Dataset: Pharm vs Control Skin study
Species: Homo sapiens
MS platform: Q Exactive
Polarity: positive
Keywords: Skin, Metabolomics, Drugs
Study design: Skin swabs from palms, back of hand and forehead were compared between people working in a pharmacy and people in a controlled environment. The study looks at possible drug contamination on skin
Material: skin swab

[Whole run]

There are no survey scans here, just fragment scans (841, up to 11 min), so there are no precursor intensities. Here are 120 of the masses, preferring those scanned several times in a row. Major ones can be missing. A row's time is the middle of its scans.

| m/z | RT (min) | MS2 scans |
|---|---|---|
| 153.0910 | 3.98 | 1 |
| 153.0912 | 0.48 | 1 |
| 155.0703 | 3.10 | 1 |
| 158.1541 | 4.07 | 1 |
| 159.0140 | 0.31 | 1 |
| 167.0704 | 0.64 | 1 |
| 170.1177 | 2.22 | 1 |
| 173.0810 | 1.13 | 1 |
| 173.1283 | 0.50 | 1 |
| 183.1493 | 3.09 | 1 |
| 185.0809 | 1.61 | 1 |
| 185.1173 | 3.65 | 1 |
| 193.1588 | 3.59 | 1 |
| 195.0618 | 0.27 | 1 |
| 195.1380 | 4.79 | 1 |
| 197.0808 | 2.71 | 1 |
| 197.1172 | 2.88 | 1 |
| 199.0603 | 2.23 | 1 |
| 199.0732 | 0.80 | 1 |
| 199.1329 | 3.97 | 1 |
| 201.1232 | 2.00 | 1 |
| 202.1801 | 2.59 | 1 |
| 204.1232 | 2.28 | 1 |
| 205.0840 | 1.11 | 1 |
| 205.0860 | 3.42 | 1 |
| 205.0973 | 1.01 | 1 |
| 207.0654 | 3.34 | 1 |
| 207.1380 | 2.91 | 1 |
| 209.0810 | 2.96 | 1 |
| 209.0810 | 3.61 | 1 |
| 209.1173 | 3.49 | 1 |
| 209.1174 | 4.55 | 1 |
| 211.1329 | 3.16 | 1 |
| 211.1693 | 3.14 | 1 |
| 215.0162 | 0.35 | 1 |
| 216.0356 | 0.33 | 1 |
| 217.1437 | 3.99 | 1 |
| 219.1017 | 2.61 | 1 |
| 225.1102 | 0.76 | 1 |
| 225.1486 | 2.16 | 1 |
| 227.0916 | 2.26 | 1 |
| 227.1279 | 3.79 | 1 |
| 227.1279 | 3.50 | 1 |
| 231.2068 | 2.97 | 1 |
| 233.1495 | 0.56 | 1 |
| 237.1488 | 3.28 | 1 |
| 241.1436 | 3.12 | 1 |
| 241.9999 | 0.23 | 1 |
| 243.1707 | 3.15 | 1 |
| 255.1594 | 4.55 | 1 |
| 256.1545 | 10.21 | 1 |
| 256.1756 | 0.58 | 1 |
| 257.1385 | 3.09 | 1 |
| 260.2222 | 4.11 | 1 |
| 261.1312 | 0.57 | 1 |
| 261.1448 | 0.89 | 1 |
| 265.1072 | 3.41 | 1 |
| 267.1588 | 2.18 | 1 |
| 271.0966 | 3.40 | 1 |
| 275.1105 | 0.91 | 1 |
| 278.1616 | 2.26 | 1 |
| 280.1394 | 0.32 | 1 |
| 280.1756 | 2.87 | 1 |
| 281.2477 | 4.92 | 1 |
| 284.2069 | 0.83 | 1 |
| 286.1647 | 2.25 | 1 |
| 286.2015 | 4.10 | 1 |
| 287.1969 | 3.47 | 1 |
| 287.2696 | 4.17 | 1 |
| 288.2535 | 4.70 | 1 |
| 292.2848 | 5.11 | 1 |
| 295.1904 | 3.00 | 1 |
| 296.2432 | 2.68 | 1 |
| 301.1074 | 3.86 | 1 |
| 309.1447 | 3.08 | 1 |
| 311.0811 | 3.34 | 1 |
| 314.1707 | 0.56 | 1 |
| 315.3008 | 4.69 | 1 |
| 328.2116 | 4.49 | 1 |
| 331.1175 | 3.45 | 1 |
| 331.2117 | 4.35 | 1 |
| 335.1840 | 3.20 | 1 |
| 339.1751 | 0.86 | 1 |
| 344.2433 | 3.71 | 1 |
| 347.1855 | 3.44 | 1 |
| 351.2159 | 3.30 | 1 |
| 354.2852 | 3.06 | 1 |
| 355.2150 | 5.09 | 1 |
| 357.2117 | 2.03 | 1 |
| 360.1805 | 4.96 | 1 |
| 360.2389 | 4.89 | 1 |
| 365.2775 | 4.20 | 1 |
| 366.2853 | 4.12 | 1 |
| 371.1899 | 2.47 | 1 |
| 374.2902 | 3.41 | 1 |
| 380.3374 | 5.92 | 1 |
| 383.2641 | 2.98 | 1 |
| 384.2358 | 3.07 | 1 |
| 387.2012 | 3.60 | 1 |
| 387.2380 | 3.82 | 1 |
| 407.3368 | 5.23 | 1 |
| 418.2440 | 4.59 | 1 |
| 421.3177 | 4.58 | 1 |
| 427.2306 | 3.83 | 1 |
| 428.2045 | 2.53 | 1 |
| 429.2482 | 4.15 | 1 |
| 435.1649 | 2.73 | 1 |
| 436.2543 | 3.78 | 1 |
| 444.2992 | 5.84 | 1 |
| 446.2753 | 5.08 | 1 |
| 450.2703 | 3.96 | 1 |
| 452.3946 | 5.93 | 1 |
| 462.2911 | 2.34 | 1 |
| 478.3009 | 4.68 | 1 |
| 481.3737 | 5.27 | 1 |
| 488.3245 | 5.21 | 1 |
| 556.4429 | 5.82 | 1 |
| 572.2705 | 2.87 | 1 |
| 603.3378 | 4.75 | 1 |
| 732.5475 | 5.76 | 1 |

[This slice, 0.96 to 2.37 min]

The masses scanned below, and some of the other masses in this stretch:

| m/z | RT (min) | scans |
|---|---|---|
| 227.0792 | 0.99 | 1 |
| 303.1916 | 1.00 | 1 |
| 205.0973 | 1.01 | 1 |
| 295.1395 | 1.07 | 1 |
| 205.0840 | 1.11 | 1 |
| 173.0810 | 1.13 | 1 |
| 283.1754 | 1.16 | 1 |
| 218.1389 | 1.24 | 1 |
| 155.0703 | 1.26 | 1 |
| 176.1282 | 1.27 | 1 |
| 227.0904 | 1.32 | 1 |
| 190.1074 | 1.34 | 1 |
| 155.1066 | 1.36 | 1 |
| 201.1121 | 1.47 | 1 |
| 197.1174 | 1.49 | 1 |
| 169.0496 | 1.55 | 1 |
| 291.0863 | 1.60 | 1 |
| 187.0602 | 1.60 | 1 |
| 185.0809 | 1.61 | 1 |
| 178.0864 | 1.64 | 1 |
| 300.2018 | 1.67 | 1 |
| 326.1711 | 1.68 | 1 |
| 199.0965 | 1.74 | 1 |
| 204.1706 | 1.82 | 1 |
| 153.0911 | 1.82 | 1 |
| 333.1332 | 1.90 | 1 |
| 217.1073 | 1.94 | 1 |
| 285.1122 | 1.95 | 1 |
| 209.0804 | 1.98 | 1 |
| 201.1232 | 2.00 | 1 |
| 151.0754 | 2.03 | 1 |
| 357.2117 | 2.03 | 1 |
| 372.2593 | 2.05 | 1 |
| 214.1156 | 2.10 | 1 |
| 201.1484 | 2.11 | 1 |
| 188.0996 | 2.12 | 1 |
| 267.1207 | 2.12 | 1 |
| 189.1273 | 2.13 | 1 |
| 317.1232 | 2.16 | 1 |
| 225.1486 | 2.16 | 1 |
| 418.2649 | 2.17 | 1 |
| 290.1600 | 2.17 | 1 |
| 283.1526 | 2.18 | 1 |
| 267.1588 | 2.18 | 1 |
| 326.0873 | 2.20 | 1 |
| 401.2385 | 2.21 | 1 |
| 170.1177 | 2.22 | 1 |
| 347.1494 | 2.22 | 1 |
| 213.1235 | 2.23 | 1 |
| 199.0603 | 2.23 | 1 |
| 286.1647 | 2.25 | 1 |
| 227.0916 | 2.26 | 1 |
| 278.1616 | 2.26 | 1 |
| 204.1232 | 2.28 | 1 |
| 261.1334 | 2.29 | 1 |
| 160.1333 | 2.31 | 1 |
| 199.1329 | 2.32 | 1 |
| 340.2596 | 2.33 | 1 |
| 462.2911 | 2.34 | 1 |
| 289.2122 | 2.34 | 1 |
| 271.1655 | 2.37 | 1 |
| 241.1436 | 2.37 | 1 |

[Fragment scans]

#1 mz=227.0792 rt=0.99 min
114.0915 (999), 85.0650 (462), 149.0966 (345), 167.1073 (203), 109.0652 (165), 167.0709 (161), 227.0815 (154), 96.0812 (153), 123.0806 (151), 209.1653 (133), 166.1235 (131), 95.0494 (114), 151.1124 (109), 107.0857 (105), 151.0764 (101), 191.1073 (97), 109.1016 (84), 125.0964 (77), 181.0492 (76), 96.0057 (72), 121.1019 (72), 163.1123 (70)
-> Ion formula C11H12N2NaO2+; adduct and structure open. Another ion of the same compound would help confirm this.

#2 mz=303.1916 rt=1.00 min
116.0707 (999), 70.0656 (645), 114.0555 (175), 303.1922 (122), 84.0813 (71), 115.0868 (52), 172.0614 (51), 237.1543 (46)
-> Ion formula probably C14H27N2O5+. (p = 0.65).
Peaks:
303.1922: C14H27N2O5+ precursor
172.0614: C7H10NO4+
116.0707: C5H10NO2+
115.0868: C5H11N2O+
114.0555: C5H8NO2+
84.0813: C5H10N+
70.0656: C4H8N+
Ranked candidates for C14H26N2O5 [M+H]+:
9-[[(1S)-4-amino-1-carboxybutyl]amino]-9-oxononanoic acid, NCCCC(NC(=O)CCCCCCCC(=O)O)C(=O)O, p=40%
other, p=60%

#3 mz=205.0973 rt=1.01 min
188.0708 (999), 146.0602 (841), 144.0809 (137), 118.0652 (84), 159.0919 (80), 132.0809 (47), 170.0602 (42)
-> [M+H]+ of Tryptophan (C11H12N2O2); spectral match. NC(Cc1c[nH]c2ccccc12)C(=O)O Ambiguous: O=C(O)CNCc1c[nH]c2ccccc12 fits too.
Peaks:
188.0708: C11H10NO2+
170.0602: C11H8NO+
159.0919: C10H11N2+
146.0602: C9H8NO+
144.0809: C10H10N+
132.0809: C9H10N+
118.0652: C8H8N+

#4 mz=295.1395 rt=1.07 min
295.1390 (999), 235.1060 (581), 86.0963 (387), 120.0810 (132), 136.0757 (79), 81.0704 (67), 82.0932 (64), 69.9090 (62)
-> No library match. No formula scored well. Fragments with one fitting formula: 136.0757 C8H10NO+, 120.0810 C8H10N+, 86.0963 C5H12N+, 81.0704 C6H9+. Often a marker: 120.0810 (phenylalanine immonium), 86.0963 (leucine or isoleucine immonium); isomers are possible.

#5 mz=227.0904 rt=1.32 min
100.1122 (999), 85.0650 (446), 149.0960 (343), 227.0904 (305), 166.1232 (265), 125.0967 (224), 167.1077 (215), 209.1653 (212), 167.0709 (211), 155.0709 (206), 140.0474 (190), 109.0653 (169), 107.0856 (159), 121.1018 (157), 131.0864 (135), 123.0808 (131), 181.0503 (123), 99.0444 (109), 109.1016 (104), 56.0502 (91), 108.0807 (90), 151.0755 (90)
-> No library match. No formula scored well. Fragments with one fitting formula: 167.0709 C9H11O3+, 155.0709 C8H11O3+, 151.0755 C9H11O2+, 149.0960 C10H13O+, 123.0808 C8H11O+, 121.1018 C9H13+, 109.1016 C8H13+, 109.0653 C7H9O+, 108.0807 C7H10N+, 107.0856 C8H11+, 99.0444 C5H7O2+, 85.0650 C5H9O+.

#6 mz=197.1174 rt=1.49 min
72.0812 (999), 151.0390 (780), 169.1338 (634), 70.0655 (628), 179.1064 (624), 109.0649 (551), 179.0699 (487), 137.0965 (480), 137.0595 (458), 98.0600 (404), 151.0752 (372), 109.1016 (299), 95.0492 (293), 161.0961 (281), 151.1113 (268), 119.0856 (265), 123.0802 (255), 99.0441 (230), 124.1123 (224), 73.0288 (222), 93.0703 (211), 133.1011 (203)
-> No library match. No formula scored well. Precursor loses H2O to 179.1064, 2 H2O to 161.0961, C2H6O to 151.0752, C2H4O2 to 137.0965. Fragments with one fitting formula: 137.0965 C9H13O+, 133.1011 C10H13+, 124.1123 C8H14N+, 123.0802 C8H11O+, 119.0856 C9H11+, 109.1016 C8H13+, 109.0649 C7H9O+, 99.0441 C5H7O2+, 95.0492 C6H7O+, 93.0703 C7H9+, 73.0288 C3H5O2+, 72.0812 C4H10N+.

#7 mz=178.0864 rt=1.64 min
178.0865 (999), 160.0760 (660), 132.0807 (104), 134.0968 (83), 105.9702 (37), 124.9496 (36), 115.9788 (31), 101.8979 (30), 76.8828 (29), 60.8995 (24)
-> Likely formula C10H11NO2 ([M+H]+, ion C10H12NO2+). (p = 0.87).
Peaks:
178.0865: C10H12NO2+ precursor
160.0760: C10H10NO+
134.0968: C9H12N+
132.0807: C9H10N+
Ranked candidates for C10H11NO2 [M+H]+:
CN1CC23CC1C=CC2=CC(=O)O3, p=6%
3-(methylaminomethyl)-3H-2-benzofuran-1-one, CNCC1OC(=O)c2ccccc21, p=6%
other, p=88%

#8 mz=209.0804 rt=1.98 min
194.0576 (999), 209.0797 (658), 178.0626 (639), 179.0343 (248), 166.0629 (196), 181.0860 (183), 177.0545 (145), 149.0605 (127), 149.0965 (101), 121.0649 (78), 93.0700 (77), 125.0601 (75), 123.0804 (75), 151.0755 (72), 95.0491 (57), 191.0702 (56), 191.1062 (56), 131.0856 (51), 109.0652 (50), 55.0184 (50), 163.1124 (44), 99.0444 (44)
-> Likely formula C11H14O5 ([M+H-H2O]+, ion C11H13O4+). This scan alone may not settle the call. (p = 0.74).
Peaks:
209.0797: C11H13O4+ precursor
194.0576: C10H10O4+•
191.0702: C11H11O3+
181.0860: C10H13O3+
179.0343: C9H7O4+
178.0626: C10H10O3+•
177.0545: C10H9O3+
166.0629: C9H10O3+•
151.0755: C9H11O2+
149.0605: C9H9O2+
131.0856: C10H11+
125.0601: C7H9O2+
123.0804: C8H11O+
121.0649: C8H9O+
109.0652: C7H9O+
99.0444: C5H7O2+
95.0491: C6H7O+
93.0700: C7H9+
55.0184: C3H3O+
Ranked candidates:
4,5,6-trimethoxy-2,3-dihydro-1-benzofuran-3-ol, COc1cc2c(c(OC)c1OC)C(O)CO2 as [M+H-H2O]+, p=7%
4,6,7-trimethoxy-1-benzofuran, COc1cc(OC)c2ccoc2c1OC as [M+H]+, p=3%
other, p=90%

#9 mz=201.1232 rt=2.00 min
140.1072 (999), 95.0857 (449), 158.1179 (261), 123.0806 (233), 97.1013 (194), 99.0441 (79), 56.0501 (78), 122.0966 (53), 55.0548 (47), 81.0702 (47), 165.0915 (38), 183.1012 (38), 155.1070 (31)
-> Ion formula C9H17N2O3+; adduct and structure open. (p = 1.00).
Peaks:
158.1179: C8H16NO2+
140.1072: C8H14NO+
123.0806: C8H11O+
122.0966: C8H12N+
99.0441: C5H7O2+
97.1013: C7H13+
95.0857: C7H11+
81.0702: C6H9+
56.0501: C3H6N+
55.0548: C4H7+

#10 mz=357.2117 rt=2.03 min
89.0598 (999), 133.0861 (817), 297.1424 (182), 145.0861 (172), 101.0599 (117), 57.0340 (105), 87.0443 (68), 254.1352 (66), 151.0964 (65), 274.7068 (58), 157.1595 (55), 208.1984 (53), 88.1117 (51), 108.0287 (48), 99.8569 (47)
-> Likely formula C15H32O9 ([M+H]+, ion C15H33O9+). (p = 0.96).
Peaks:
157.1595: C10H21O+
151.0964: C6H15O4+
145.0861: C7H13O3+
133.0861: C6H13O3+
101.0599: C5H9O2+
89.0598: C4H9O2+
87.0443: C4H7O2+
57.0340: C3H5O+
Ranked candidates for C15H32O9 [M+H]+:
1,3-bis[2-[2-(2-hydroxyethoxy)ethoxy]ethoxy]propan-2-ol, OCCOCCOCCOCC(O)COCCOCCOCCO, p=15%
other, p=85%

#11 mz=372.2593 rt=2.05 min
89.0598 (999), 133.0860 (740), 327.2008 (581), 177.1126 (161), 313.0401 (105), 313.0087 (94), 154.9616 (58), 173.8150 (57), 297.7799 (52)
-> Likely formula C16H34O8 ([M+NH4]+, ion C16H38NO8+). (p = 0.93).
Peaks:
327.2008: C14H31O8+
177.1126: C8H17O4+
133.0860: C6H13O3+
89.0598: C4H9O2+
Ranked candidates for C16H34O8 [M+NH4]+:
CCOCCOCCOCCOCCOCCOCCOCCO, p=20%
other, p=80%

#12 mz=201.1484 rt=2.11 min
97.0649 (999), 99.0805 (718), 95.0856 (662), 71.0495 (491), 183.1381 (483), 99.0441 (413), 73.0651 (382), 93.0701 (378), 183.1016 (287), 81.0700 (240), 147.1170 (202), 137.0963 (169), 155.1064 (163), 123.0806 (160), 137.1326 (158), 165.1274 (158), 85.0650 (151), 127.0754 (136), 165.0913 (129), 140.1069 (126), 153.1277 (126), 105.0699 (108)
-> Likely formula C11H20O3 ([M+H]+, ion C11H21O3+). (p = 0.87).
Peaks:
183.1381: C11H19O2+
165.1274: C11H17O+
155.1064: C9H15O2+
153.1277: C10H17O+
147.1170: C11H15+
137.1326: C10H17+
137.0963: C9H13O+
127.0754: C7H11O2+
123.0806: C8H11O+
105.0699: C8H9+
99.0805: C6H11O+
99.0441: C5H7O2+
97.0649: C6H9O+
95.0856: C7H11+
93.0701: C7H9+
85.0650: C5H9O+
81.0700: C6H9+
73.0651: C4H9O+
71.0495: C4H7O+

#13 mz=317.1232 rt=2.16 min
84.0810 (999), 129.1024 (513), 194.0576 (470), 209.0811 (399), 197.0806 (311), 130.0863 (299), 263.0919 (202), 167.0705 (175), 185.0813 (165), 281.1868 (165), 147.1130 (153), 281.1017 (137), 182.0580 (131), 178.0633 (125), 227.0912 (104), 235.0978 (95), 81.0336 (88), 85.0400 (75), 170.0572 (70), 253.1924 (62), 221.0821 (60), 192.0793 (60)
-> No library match. No formula scored well. Precursor loses 2 H2O to 281.1017, 3 H2O to 263.0919, C5H8O4 to 185.0813. Fragments with one fitting formula: 167.0705 C9H11O3+, 147.1130 C6H15N2O2+, 130.0863 C6H12NO2+, 129.1024 C6H13N2O+, 85.0400 C3H5N2O+, 84.0810 C5H10N+, 81.0336 C5H5O+. Often a marker: 84.0810 (lysine or pipecolate immonium); isomers are possible.

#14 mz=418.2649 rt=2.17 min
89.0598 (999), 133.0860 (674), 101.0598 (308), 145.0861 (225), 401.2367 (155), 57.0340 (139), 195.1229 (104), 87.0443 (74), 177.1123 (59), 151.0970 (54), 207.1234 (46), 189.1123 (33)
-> Likely formula C17H36O10 ([M+NH4]+, ion C17H40NO10+). (p = 0.99).
Peaks:
207.1234: C9H19O5+
195.1229: C8H19O5+
177.1123: C8H17O4+
151.0970: C6H15O4+
145.0861: C7H13O3+
133.0860: C6H13O3+
101.0598: C5H9O2+
89.0598: C4H9O2+
87.0443: C4H7O2+
57.0340: C3H5O+
Ranked candidates for C17H36O10 [M+NH4]+:
OCCOCCOCCOCCOCCOCC(O)COCCOCCO (in silico), p=8%
OCCOCCOCCOCCOCC(O)COCCOCCOCCO (in silico), p=7%
other, p=85%

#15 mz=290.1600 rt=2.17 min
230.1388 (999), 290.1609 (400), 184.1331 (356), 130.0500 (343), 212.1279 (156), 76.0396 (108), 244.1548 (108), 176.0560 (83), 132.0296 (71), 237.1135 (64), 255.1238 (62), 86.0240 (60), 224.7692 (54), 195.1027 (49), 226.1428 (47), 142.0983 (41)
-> Likely formula C13H23NO6 ([M+H]+, ion C13H24NO6+). (p = 0.97).
Peaks:
290.1609: C13H24NO6+ precursor
255.1238: C13H19O5+
244.1548: C12H22NO4+
230.1388: C11H20NO4+
212.1279: C11H18NO3+
195.1027: C11H15O3+
184.1331: C10H18NO2+
176.0560: C6H10NO5+
132.0296: C4H6NO4+
130.0500: C5H8NO3+
86.0240: C3H4NO2+
76.0396: C2H6NO2+

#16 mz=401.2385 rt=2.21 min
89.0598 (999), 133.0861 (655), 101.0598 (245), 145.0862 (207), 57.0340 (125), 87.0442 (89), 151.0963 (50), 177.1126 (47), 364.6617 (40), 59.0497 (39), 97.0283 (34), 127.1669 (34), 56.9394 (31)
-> Comes out with scan 14, and together they fit one molecule, C17H36O10, as [M+NH4]+ there and [M+H]+ here. That would make the ion C17H37O10+.
Peaks:
177.1126: C8H17O4+
151.0963: C6H15O4+
145.0862: C7H13O3+
133.0861: C6H13O3+
101.0598: C5H9O2+
89.0598: C4H9O2+
87.0442: C4H7O2+
57.0340: C3H5O+
Ranked candidates for C17H36O10 [M+H]+:
OCCOCCOCCOCCOCC(O)COCCOCCOCCO (in silico), p=8%
OCCOCCOCCOCCOCC(CO)OCCOCCOCCO (in silico), p=3%
other, p=89%

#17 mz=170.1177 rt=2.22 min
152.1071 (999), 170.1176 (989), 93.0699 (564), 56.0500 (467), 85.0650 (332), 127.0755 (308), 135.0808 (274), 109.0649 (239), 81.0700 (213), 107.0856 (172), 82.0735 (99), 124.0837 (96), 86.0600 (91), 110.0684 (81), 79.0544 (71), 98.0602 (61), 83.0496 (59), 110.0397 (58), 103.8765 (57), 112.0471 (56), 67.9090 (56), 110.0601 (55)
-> Ion formula C9H16NO2+; adduct and structure open. (p = 0.99).
Peaks:
170.1176: C9H16NO2+ precursor
152.1071: C9H14NO+
135.0808: C9H11O+
127.0755: C7H11O2+
110.0601: C6H8NO+
109.0649: C7H9O+
107.0856: C8H11+
98.0602: C5H8NO+
93.0699: C7H9+
86.0600: C4H8NO+
85.0650: C5H9O+
83.0496: C5H7O+
81.0700: C6H9+
79.0544: C6H7+
56.0500: C3H6N+

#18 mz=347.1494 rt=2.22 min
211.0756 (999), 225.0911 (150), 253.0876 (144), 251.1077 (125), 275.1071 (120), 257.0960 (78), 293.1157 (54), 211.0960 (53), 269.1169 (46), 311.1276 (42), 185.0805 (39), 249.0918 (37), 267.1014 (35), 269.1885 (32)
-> Likely formula C19H22O6 ([M+H]+, ion C19H23O6+). (p = 0.78).
Peaks:
311.1276: C19H19O4+
275.1071: C19H15O2+
269.1169: C17H17O3+
257.0960: C19H13O+
251.1077: C17H15O2+
225.0911: C15H13O2+
211.0960: C11H15O4+
211.0756: C14H11O2+
Ranked candidates for C19H22O6 [M+H]+:
Oc1ccc2cc1-c1cc(ccc1O)CC(O)C(O)CC(O)C(O)C2, p=48%
Oc1ccc2cc1-c1cc(ccc1O)CC(O)C(O)C(O)CC(O)C2, p=8%
other, p=44%

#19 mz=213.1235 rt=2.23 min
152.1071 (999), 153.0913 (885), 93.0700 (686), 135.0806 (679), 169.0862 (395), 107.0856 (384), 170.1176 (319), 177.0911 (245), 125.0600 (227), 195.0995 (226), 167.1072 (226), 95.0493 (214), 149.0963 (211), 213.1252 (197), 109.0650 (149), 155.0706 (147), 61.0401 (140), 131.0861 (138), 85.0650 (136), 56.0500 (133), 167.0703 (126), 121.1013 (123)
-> Ion formula C10H17N2O3+; adduct and structure open. (p = 1.00).
Peaks:
213.1252: C10H17N2O3+ precursor
170.1176: C9H16NO2+
169.0862: C9H13O3+
167.0703: C9H11O3+
155.0706: C8H11O3+
153.0913: C9H13O2+
152.1071: C9H14NO+
135.0806: C9H11O+
125.0600: C7H9O2+
121.1013: C9H13+
109.0650: C7H9O+
107.0856: C8H11+
95.0493: C6H7O+
93.0700: C7H9+
85.0650: C5H9O+
56.0500: C3H6N+

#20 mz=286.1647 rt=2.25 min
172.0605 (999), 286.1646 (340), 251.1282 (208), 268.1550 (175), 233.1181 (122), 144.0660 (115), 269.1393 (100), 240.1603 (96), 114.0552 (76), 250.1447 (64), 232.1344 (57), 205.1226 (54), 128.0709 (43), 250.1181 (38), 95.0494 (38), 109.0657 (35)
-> Ion formula probably C14H24NO5+. Another ion of the same compound would help confirm this. (p = 0.77).
Peaks:
286.1646: C14H24NO5+ precursor
269.1393: C14H21O5+
268.1550: C14H22NO4+
251.1282: C14H19O4+
250.1447: C14H20NO3+
240.1603: C13H22NO3+
233.1181: C14H17O3+
232.1344: C14H18NO2+
205.1226: C13H17O2+
172.0605: C7H10NO4+

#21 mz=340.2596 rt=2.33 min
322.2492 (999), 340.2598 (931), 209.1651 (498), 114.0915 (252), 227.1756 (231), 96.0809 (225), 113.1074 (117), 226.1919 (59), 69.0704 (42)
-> Ion formula C18H34N3O3+; adduct and structure open. (p = 0.99).
Peaks:
340.2598: C18H34N3O3+ precursor
322.2492: C18H32N3O2+
227.1756: C12H23N2O2+
226.1919: C12H24N3O+
209.1651: C12H21N2O+
114.0915: C6H12NO+
113.1074: C6H13N2+
96.0809: C6H10N+
69.0704: C5H9+

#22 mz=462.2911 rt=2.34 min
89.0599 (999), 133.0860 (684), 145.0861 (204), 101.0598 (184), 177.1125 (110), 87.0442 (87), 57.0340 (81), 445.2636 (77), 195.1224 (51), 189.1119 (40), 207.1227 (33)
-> Likely formula C19H40O11 ([M+NH4]+, ion C19H44NO11+). (p = 0.99).
Peaks:
445.2636: C19H41O11+
195.1224: C8H19O5+
177.1125: C8H17O4+
145.0861: C7H13O3+
133.0860: C6H13O3+
101.0598: C5H9O2+
89.0599: C4H9O2+
87.0442: C4H7O2+
57.0340: C3H5O+
Ranked candidates for C19H40O11 [M+NH4]+:
OCCOCCOCCOCCOCC(O)COCCOCCOCCOCCO (in silico), p=6%
OCCOCCOCCOCCOCCOCC(O)COCCOCCOCCO (in silico), p=5%
other, p=89%

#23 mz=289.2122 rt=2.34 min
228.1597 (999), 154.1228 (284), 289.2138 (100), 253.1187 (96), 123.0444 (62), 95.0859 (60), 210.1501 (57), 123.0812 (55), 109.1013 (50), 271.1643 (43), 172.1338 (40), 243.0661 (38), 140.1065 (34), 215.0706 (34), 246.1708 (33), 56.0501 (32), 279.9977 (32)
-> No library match. Candidate ion formulas, none certain: C14H29N2O4+ 0.54. If right, neutral C14H28N2O4, [M+H]+. Assuming C14H29N2O4+: peaks explained: 228.1597 C12H22NO3+, 172.1338 C9H18NO2+, 154.1228 C9H16NO+, 123.0812 C8H11O+, 123.0444 C7H7O2+, 109.1013 C8H13+, 95.0859 C7H11+.

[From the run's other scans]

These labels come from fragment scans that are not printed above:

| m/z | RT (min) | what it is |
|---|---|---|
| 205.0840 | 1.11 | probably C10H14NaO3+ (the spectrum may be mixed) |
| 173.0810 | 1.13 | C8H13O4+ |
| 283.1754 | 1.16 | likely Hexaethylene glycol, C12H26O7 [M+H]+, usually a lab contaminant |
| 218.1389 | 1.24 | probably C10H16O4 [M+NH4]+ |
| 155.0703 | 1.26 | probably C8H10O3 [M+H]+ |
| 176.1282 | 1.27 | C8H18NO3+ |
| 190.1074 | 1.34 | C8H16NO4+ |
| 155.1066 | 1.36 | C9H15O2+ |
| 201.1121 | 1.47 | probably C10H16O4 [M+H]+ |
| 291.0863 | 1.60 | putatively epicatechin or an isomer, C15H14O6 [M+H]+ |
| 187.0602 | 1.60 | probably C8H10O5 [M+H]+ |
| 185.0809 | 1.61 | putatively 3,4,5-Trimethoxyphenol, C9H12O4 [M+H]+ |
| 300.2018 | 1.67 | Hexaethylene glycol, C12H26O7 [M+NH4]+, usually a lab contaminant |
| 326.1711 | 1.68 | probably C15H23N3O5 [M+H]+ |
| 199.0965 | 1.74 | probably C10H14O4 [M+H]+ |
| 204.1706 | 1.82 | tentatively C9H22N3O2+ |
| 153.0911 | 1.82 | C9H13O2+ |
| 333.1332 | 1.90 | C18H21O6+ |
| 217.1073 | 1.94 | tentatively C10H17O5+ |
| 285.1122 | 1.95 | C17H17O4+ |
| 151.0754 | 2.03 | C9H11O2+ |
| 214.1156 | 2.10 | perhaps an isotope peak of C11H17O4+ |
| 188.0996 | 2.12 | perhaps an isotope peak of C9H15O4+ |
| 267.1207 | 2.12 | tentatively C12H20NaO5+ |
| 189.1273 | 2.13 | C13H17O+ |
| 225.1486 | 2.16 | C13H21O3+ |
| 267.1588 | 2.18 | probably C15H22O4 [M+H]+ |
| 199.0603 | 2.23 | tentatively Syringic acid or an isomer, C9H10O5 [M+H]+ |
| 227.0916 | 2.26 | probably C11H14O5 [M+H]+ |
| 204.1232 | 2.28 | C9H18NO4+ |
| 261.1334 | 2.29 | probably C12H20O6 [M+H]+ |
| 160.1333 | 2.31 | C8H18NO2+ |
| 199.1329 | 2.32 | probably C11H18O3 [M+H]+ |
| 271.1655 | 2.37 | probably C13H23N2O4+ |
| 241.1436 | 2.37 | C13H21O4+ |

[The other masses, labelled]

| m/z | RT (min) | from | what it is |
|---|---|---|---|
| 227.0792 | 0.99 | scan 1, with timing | probably [M+Na]+ of the molecule that gives 205.0973 (putatively Tryptophan or an isomer) |
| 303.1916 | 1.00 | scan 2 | tentatively C14H27N2O5+ |
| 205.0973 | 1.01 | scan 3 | putatively Tryptophan or an isomer, C11H12N2O2 [M+H]+ |
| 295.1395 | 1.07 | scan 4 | unlabelled |
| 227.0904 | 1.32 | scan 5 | unlabelled |
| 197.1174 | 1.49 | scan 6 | unlabelled |
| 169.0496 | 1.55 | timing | probably [M+H-H2O]+ of the molecule that gives 187.0602 (C8H10O5) |
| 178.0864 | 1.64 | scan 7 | probably C10H11NO2 [M+H]+ |
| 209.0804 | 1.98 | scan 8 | probably C11H14O5 [M+H-H2O]+ |
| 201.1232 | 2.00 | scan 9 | C9H17N2O3+ |
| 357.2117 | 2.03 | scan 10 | probably C15H32O9 [M+H]+ |
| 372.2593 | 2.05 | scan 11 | probably C16H34O8 [M+NH4]+ |
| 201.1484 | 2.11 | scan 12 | probably C11H20O3 [M+H]+ |
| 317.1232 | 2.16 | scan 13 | unlabelled |
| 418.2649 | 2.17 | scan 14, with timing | probably [M+NH4]+ of the molecule that gives 401.2385 (C17H36O10) |
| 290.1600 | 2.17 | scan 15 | probably C13H23NO6 [M+H]+ |
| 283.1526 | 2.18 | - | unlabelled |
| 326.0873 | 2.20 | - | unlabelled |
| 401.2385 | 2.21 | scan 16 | probably C17H36O10 [M+H]+ |
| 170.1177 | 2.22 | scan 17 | C9H16NO2+ |
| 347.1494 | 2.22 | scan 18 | probably C19H22O6 [M+H]+ |
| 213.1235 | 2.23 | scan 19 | C10H17N2O3+ |
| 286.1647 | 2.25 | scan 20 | tentatively C14H24NO5+ |
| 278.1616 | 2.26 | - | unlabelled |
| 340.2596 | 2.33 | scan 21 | C18H34N3O3+ |
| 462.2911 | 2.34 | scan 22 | probably C19H40O11 [M+NH4]+ |
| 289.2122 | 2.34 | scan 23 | unlabelled |

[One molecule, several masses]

- At 1.01 min, 2 masses probably come from one molecule, putatively Tryptophan or an isomer (C11H12N2O2): 205.0973 [M+H]+ and 227.0792 [M+Na]+.
- At 1.60 min, 2 masses probably come from one molecule, C8H10O5: 187.0602 [M+H]+ and 169.0496 [M+H-H2O]+.
- At 2.21 min, 2 masses probably come from one molecule, C17H36O10: 401.2385 [M+H]+ and 418.2649 [M+NH4]+.